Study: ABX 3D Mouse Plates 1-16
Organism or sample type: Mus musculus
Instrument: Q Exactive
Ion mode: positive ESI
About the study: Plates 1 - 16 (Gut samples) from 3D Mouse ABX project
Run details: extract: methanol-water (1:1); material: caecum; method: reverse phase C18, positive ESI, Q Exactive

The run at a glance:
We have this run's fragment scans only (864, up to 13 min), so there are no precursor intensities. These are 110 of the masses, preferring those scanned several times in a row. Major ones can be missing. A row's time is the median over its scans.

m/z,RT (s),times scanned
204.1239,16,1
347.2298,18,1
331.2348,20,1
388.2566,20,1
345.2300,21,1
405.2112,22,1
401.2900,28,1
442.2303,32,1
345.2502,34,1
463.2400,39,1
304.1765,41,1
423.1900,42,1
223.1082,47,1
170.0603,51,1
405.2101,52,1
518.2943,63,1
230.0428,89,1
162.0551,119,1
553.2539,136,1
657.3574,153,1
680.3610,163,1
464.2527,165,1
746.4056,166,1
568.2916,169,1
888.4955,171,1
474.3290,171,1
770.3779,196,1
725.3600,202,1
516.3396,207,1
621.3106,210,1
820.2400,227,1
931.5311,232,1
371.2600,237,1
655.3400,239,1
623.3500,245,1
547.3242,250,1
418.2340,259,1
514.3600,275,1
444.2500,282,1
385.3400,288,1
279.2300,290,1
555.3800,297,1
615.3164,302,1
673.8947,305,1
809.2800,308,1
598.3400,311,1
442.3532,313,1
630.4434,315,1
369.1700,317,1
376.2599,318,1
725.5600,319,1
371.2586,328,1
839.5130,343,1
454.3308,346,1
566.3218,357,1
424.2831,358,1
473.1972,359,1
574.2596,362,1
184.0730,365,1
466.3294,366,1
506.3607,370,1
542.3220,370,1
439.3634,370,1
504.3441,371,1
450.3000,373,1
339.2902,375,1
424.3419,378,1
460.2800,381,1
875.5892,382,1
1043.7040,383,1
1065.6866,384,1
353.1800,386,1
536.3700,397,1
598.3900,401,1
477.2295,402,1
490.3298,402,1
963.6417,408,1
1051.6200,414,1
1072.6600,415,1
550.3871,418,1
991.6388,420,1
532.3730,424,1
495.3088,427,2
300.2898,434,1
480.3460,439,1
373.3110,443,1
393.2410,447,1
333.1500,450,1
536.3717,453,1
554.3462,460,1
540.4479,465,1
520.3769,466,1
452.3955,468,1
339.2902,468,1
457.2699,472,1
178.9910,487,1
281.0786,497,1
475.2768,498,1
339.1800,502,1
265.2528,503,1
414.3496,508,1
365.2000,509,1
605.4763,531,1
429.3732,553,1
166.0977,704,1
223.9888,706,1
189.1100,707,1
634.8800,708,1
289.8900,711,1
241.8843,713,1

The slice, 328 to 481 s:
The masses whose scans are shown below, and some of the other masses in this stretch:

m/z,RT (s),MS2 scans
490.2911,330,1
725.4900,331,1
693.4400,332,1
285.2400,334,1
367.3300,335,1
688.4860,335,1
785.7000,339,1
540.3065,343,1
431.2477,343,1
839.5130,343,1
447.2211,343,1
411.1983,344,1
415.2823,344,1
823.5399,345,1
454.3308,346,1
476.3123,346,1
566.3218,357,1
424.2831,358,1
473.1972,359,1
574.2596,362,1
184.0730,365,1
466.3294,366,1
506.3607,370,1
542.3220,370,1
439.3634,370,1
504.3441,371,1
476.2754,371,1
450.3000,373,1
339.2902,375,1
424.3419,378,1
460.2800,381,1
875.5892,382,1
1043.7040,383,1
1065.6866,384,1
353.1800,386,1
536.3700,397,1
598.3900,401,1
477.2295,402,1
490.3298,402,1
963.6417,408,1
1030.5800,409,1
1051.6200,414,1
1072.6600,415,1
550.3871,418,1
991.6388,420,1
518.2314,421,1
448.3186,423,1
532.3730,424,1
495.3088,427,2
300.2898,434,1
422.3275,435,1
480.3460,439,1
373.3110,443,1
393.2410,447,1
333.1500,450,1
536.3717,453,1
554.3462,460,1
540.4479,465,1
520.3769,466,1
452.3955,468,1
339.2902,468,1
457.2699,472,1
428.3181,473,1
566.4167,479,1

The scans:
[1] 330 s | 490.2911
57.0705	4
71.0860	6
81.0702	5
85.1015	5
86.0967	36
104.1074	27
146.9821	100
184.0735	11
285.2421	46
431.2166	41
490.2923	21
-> A weak lead: LPC 14:0, C22H46NO7P, [M+Na]+.
Peak formulas, by exact mass:
  m/z 490.2923 C22H46NNaO7P+ (precursor)
  m/z 431.2166 C19H37NaO7P+
  m/z 285.2421 C17H33O3+
  m/z 146.9821 C2H5NaO4P+
  m/z 104.1074 C5H14NO+
  m/z 86.0967 C5H12N+
  m/z 85.1015 C6H13+
  m/z 81.0702 C6H9+
  m/z 71.0860 C5H11+
  m/z 57.0705 C4H9+

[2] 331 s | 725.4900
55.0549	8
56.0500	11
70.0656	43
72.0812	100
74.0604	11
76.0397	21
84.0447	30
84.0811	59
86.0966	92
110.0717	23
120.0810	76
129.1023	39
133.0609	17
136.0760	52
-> Formula candidates: C46H65N2O5+, score 0.17. By mass alone: 136.0760 C8H10NO+, 129.1023 C6H13N2O+, 120.0810 C8H10N+, 110.0717 C5H8N3+, 86.0966 C5H12N+, 84.0811 C5H10N+, 84.0447 C4H6NO+, 76.0397 C2H6NO2+, 74.0604 C3H8NO+, 72.0812 C4H10N+, 70.0656 C4H8N+, 56.0500 C3H6N+, 55.0549 C4H7+.

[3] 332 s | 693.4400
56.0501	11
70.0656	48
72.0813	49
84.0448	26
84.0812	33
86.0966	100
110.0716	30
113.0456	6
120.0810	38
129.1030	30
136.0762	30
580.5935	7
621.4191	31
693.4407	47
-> By mass alone: 136.0762 C8H10NO+, 129.1030 C6H13N2O+, 120.0810 C8H10N+, 110.0716 C5H8N3+, 86.0966 C5H12N+, 84.0812 C5H10N+, 84.0448 C4H6NO+, 72.0813 C4H10N+, 70.0656 C4H8N+, 56.0501 C3H6N+.

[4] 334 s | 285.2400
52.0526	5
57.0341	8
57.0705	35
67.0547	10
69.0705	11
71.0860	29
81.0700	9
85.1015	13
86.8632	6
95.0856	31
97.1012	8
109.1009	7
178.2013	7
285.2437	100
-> Tentative composition C17H33O3+.
Peak formulas, by exact mass:
  m/z 285.2437 C17H33O3+ (precursor)
  m/z 109.1009 C8H13+
  m/z 97.1012 C7H13+
  m/z 95.0856 C7H11+
  m/z 85.1015 C6H13+
  m/z 81.0700 C6H9+
  m/z 71.0860 C5H11+
  m/z 69.0705 C5H9+
  m/z 67.0547 C5H7+
  m/z 57.0705 C4H9+
  m/z 57.0341 C3H5O+

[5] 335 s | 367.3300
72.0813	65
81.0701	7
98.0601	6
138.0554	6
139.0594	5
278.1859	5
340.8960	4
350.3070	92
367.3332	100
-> A weak lead: FA 18:2;O amide of putrescine, C22H42N2O2, [M+H]+.
Peak formulas, by exact mass:
  m/z 367.3332 C22H43N2O2+ (precursor)
  m/z 350.3070 C22H40NO2+
  m/z 138.0554 C7H8NO2+
  m/z 98.0601 C5H8NO+
  m/z 81.0701 C6H9+
  m/z 72.0813 C4H10N+

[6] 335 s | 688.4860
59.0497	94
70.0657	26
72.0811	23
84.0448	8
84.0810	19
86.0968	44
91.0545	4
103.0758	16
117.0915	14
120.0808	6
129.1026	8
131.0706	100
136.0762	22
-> The ion is C33H70NO13+. A better scan would help confirm this.
Peak formulas, by exact mass:
  m/z 131.0706 C6H11O3+
  m/z 117.0915 C6H13O2+
  m/z 103.0758 C5H11O2+
  m/z 91.0545 C7H7+
  m/z 59.0497 C3H7O+

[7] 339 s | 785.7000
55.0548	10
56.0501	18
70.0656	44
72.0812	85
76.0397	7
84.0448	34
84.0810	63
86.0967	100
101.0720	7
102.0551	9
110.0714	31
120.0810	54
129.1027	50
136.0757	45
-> By mass alone: 129.1027 C6H13N2O+, 120.0810 C8H10N+, 110.0714 C5H8N3+, 102.0551 C4H8NO2+, 86.0967 C5H12N+, 84.0810 C5H10N+, 84.0448 C4H6NO+, 76.0397 C2H6NO2+, 72.0812 C4H10N+, 70.0656 C4H8N+, 56.0501 C3H6N+, 55.0548 C4H7+.

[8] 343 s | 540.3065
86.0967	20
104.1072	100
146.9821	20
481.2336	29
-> C26H48NNaO7P+; most likely C26H48NO7P as [M+Na]+. No structure assigned. Likely class: Glycerophospholipids.
Peak formulas, by exact mass:
  m/z 481.2336 C23H39NaO7P+
  m/z 146.9821 C2H5NaO4P+
  m/z 104.1072 C5H14NO+
  m/z 86.0967 C5H12N+

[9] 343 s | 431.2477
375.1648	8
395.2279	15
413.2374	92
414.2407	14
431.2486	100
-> Mass differences fit H2O to 413.2374, 2 H2O to 395.2279.

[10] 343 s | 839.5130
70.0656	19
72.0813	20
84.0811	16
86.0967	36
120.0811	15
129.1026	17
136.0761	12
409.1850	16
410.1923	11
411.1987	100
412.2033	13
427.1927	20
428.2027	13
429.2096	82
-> By mass alone: 136.0761 C8H10NO+, 129.1026 C6H13N2O+, 120.0811 C8H10N+, 86.0967 C5H12N+, 84.0811 C5H10N+, 72.0813 C4H10N+, 70.0656 C4H8N+.

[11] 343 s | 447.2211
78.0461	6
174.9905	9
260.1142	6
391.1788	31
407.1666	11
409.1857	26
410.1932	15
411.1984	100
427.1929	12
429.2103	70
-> Tentative composition C26H28FN4O2+. A better scan would help confirm this.
Peak formulas, by exact mass:
  m/z 429.2103 C26H26FN4O+
  m/z 411.1984 C26H24FN4+

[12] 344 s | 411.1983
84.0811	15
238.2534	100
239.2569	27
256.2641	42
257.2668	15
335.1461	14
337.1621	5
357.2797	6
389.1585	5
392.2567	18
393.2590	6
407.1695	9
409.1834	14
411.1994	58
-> Formula candidates: C17H35N2O5S2+, score 0.12. By mass alone: 84.0811 C5H10N+.

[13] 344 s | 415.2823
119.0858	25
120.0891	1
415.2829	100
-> C24H40NaO4+; most likely C24H40O4 as [M+Na]+. No structure assigned.
Candidates for C24H40O4 [M+Na]+, with the chance of each:
  Deoxycholic acid, CC(CCC(=O)O)C1CCC2C3CCC4CC(O)CCC4(C)C3CC(O)C12C, p=0.10
  CCCCC(C)CC(O)C=CC1C(O)CC2C=C(CCCCC(=O)OC)CC21, p=0.05
  Hyodeoxycholic acid, CC(CCC(=O)O)C1CCC2C3CC(O)C4CC(O)CCC4(C)C3CCC12C, p=0.05
  ChenoDeoxyCholic acid, CC(CCC(=O)O)C1CCC2C3C(O)CC4CC(O)CCC4(C)C3CCC12C, p=0.03
  COC(=O)CC(C)C1CCC2C3C(O)CC4CC(O)CCC4(C)C3CCC12C, p=0.03
  not listed, p=0.74
Peak formulas, by exact mass:
  m/z 415.2829 C24H40NaO4+ (precursor)
  m/z 119.0858 C9H11+

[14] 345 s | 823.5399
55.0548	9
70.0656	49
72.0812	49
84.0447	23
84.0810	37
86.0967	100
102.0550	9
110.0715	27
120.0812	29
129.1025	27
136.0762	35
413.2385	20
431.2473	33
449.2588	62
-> By mass alone: 136.0762 C8H10NO+, 129.1025 C6H13N2O+, 120.0812 C8H10N+, 110.0715 C5H8N3+, 102.0550 C4H8NO2+, 86.0967 C5H12N+, 84.0810 C5H10N+, 84.0447 C4H6NO+, 72.0812 C4H10N+, 70.0656 C4H8N+, 55.0548 C4H7+.

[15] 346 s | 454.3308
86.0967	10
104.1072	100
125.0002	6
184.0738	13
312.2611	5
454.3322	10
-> Probably LPC O-14:0, C22H48NO6P, as [M+H]+.
Peak formulas, by exact mass:
  m/z 454.3322 C22H49NO6P+ (precursor)
  m/z 184.0738 C5H15NO4P+
  m/z 125.0002 C2H6O4P+
  m/z 104.1072 C5H14NO+
  m/z 86.0967 C5H12N+

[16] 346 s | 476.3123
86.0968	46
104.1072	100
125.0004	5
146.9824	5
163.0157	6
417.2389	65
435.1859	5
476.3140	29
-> Appears at about the same time as scan 15, and the two masses fit one molecule, C22H48NO6P, as [M+H]+ there and [M+Na]+ here. Probably LPC O-14:0, C22H48NO6P, as [M+Na]+.
Peak formulas, by exact mass:
  m/z 476.3140 C22H48NNaO6P+ (precursor)
  m/z 417.2389 C19H39NaO6P+
  m/z 146.9824 C2H5NaO4P+
  m/z 104.1072 C5H14NO+
  m/z 86.0968 C5H12N+

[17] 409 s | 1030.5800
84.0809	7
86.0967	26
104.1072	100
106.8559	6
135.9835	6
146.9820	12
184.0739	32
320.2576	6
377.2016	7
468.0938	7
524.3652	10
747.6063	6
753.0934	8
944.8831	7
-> By mass alone: 104.1072 C5H14NO+, 86.0967 C5H12N+, 84.0809 C5H10N+.

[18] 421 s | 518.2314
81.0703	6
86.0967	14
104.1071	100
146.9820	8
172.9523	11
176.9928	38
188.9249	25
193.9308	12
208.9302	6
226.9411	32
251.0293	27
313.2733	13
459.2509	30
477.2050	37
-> By mass alone: 104.1071 C5H14NO+, 86.0967 C5H12N+, 81.0703 C6H9+.

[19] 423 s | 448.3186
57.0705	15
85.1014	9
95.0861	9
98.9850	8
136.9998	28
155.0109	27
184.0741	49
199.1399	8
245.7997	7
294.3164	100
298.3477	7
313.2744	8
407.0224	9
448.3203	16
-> A weak lead: LPE O-18:1, C23H48NO6P, [M+H-H2O]+. This ion alone may not settle the call.
Peak formulas, by exact mass:
  m/z 448.3203 C23H47NO5P+ (precursor)
  m/z 298.3477 C20H44N+
  m/z 294.3164 C20H40N+
  m/z 184.0741 C5H15NO4P+
  m/z 155.0109 C3H8O5P+
  m/z 136.9998 C3H6O4P+
  m/z 98.9850 H4O4P+
  m/z 95.0861 C7H11+
  m/z 85.1014 C6H13+
  m/z 57.0705 C4H9+

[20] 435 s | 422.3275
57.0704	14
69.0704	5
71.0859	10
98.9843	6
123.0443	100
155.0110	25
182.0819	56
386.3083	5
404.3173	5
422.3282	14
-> Tentative composition C25H44NO4+.
Peak formulas, by exact mass:
  m/z 422.3282 C25H44NO4+ (precursor)
  m/z 404.3173 C25H42NO3+
  m/z 182.0819 C9H12NO3+
  m/z 123.0443 C7H7O2+
  m/z 71.0859 C5H11+
  m/z 69.0704 C5H9+
  m/z 57.0704 C4H9+

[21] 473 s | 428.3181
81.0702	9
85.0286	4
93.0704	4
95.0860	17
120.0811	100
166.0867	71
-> Tentative composition C27H42NO3+. A better scan would help confirm this.
Peak formulas, by exact mass:
  m/z 166.0867 C9H12NO2+
  m/z 120.0811 C8H10N+
  m/z 95.0860 C7H11+
  m/z 93.0704 C7H9+
  m/z 85.0286 C4H5O2+
  m/z 81.0702 C6H9+

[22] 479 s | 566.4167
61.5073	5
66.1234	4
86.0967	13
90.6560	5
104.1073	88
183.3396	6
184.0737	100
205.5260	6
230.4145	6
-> Probably LPC 21:0, C29H60NO7P, as [M+H]+.
Peak formulas, by exact mass:
  m/z 184.0737 C5H15NO4P+
  m/z 104.1073 C5H14NO+
  m/z 86.0967 C5H12N+

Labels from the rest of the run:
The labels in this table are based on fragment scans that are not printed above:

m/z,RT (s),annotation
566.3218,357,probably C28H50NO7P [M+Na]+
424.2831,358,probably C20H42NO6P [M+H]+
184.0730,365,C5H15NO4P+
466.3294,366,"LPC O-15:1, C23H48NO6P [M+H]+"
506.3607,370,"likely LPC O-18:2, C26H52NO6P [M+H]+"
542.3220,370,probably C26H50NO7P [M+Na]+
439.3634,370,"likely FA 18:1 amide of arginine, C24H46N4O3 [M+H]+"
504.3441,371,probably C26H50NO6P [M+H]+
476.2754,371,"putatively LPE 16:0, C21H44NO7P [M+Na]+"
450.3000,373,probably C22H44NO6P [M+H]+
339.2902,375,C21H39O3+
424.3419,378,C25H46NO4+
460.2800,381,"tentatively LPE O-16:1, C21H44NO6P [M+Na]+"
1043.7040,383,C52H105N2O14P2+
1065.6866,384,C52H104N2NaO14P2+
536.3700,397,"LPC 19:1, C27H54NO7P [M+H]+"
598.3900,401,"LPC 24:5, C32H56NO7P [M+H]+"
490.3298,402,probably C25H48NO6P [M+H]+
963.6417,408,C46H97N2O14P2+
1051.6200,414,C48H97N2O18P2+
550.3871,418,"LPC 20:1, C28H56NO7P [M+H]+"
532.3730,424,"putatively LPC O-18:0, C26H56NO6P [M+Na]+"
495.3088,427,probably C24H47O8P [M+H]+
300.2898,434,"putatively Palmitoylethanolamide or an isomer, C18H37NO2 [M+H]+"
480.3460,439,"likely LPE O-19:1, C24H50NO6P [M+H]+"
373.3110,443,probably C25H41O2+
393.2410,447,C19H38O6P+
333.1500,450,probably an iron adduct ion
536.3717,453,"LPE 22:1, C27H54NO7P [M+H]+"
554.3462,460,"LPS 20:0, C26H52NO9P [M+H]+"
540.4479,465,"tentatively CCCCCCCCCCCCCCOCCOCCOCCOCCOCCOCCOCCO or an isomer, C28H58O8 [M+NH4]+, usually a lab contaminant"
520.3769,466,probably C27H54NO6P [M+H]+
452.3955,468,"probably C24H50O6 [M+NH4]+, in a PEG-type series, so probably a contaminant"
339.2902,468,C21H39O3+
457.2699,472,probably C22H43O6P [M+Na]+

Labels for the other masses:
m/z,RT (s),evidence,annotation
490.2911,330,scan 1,"tentatively LPC 14:0, C22H46NO7P [M+Na]+"
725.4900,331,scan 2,no label
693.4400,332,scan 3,no label
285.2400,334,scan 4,tentatively C17H33O3+
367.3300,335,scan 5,"tentatively FA 18:2;O amide of putrescine, C22H42N2O2 [M+H]+"
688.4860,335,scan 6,probably C33H70NO13+
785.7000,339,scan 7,no label
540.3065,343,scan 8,probably C26H48NO7P [M+Na]+
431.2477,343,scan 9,no label
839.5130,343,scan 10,no label
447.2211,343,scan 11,tentatively C26H28FN4O2+
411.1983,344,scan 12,no label
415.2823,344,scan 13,probably C24H40O4 [M+Na]+
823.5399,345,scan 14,no label
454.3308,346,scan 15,"likely LPC O-14:0, C22H48NO6P [M+H]+"
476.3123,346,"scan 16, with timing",probably [M+Na]+ of the molecule that gives 454.3308 (likely LPC O-14:0)
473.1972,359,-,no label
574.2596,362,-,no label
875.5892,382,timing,probably [2M+H]+ of the molecule that gives 460.2800 (tentatively LPE O-16:1)
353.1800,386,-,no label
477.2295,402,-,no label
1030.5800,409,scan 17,no label
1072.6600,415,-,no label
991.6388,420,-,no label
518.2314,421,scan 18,no label
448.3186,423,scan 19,"tentatively LPE O-18:1, C23H48NO6P [M+H-H2O]+"
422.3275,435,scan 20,tentatively C25H44NO4+
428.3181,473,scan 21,tentatively C27H42NO3+
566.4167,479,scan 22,"likely LPC 21:0, C29H60NO7P [M+H]+"

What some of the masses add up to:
- At 346 s, 2 masses probably come from one molecule, likely LPC O-14:0 (C22H48NO6P): 454.3308 [M+H]+ and 476.3123 [M+Na]+.
- At 381 s, 2 masses probably come from one molecule, tentatively LPE O-16:1 (C21H44NO6P): 460.2800 [M+Na]+ and 875.5892 [2M+H]+.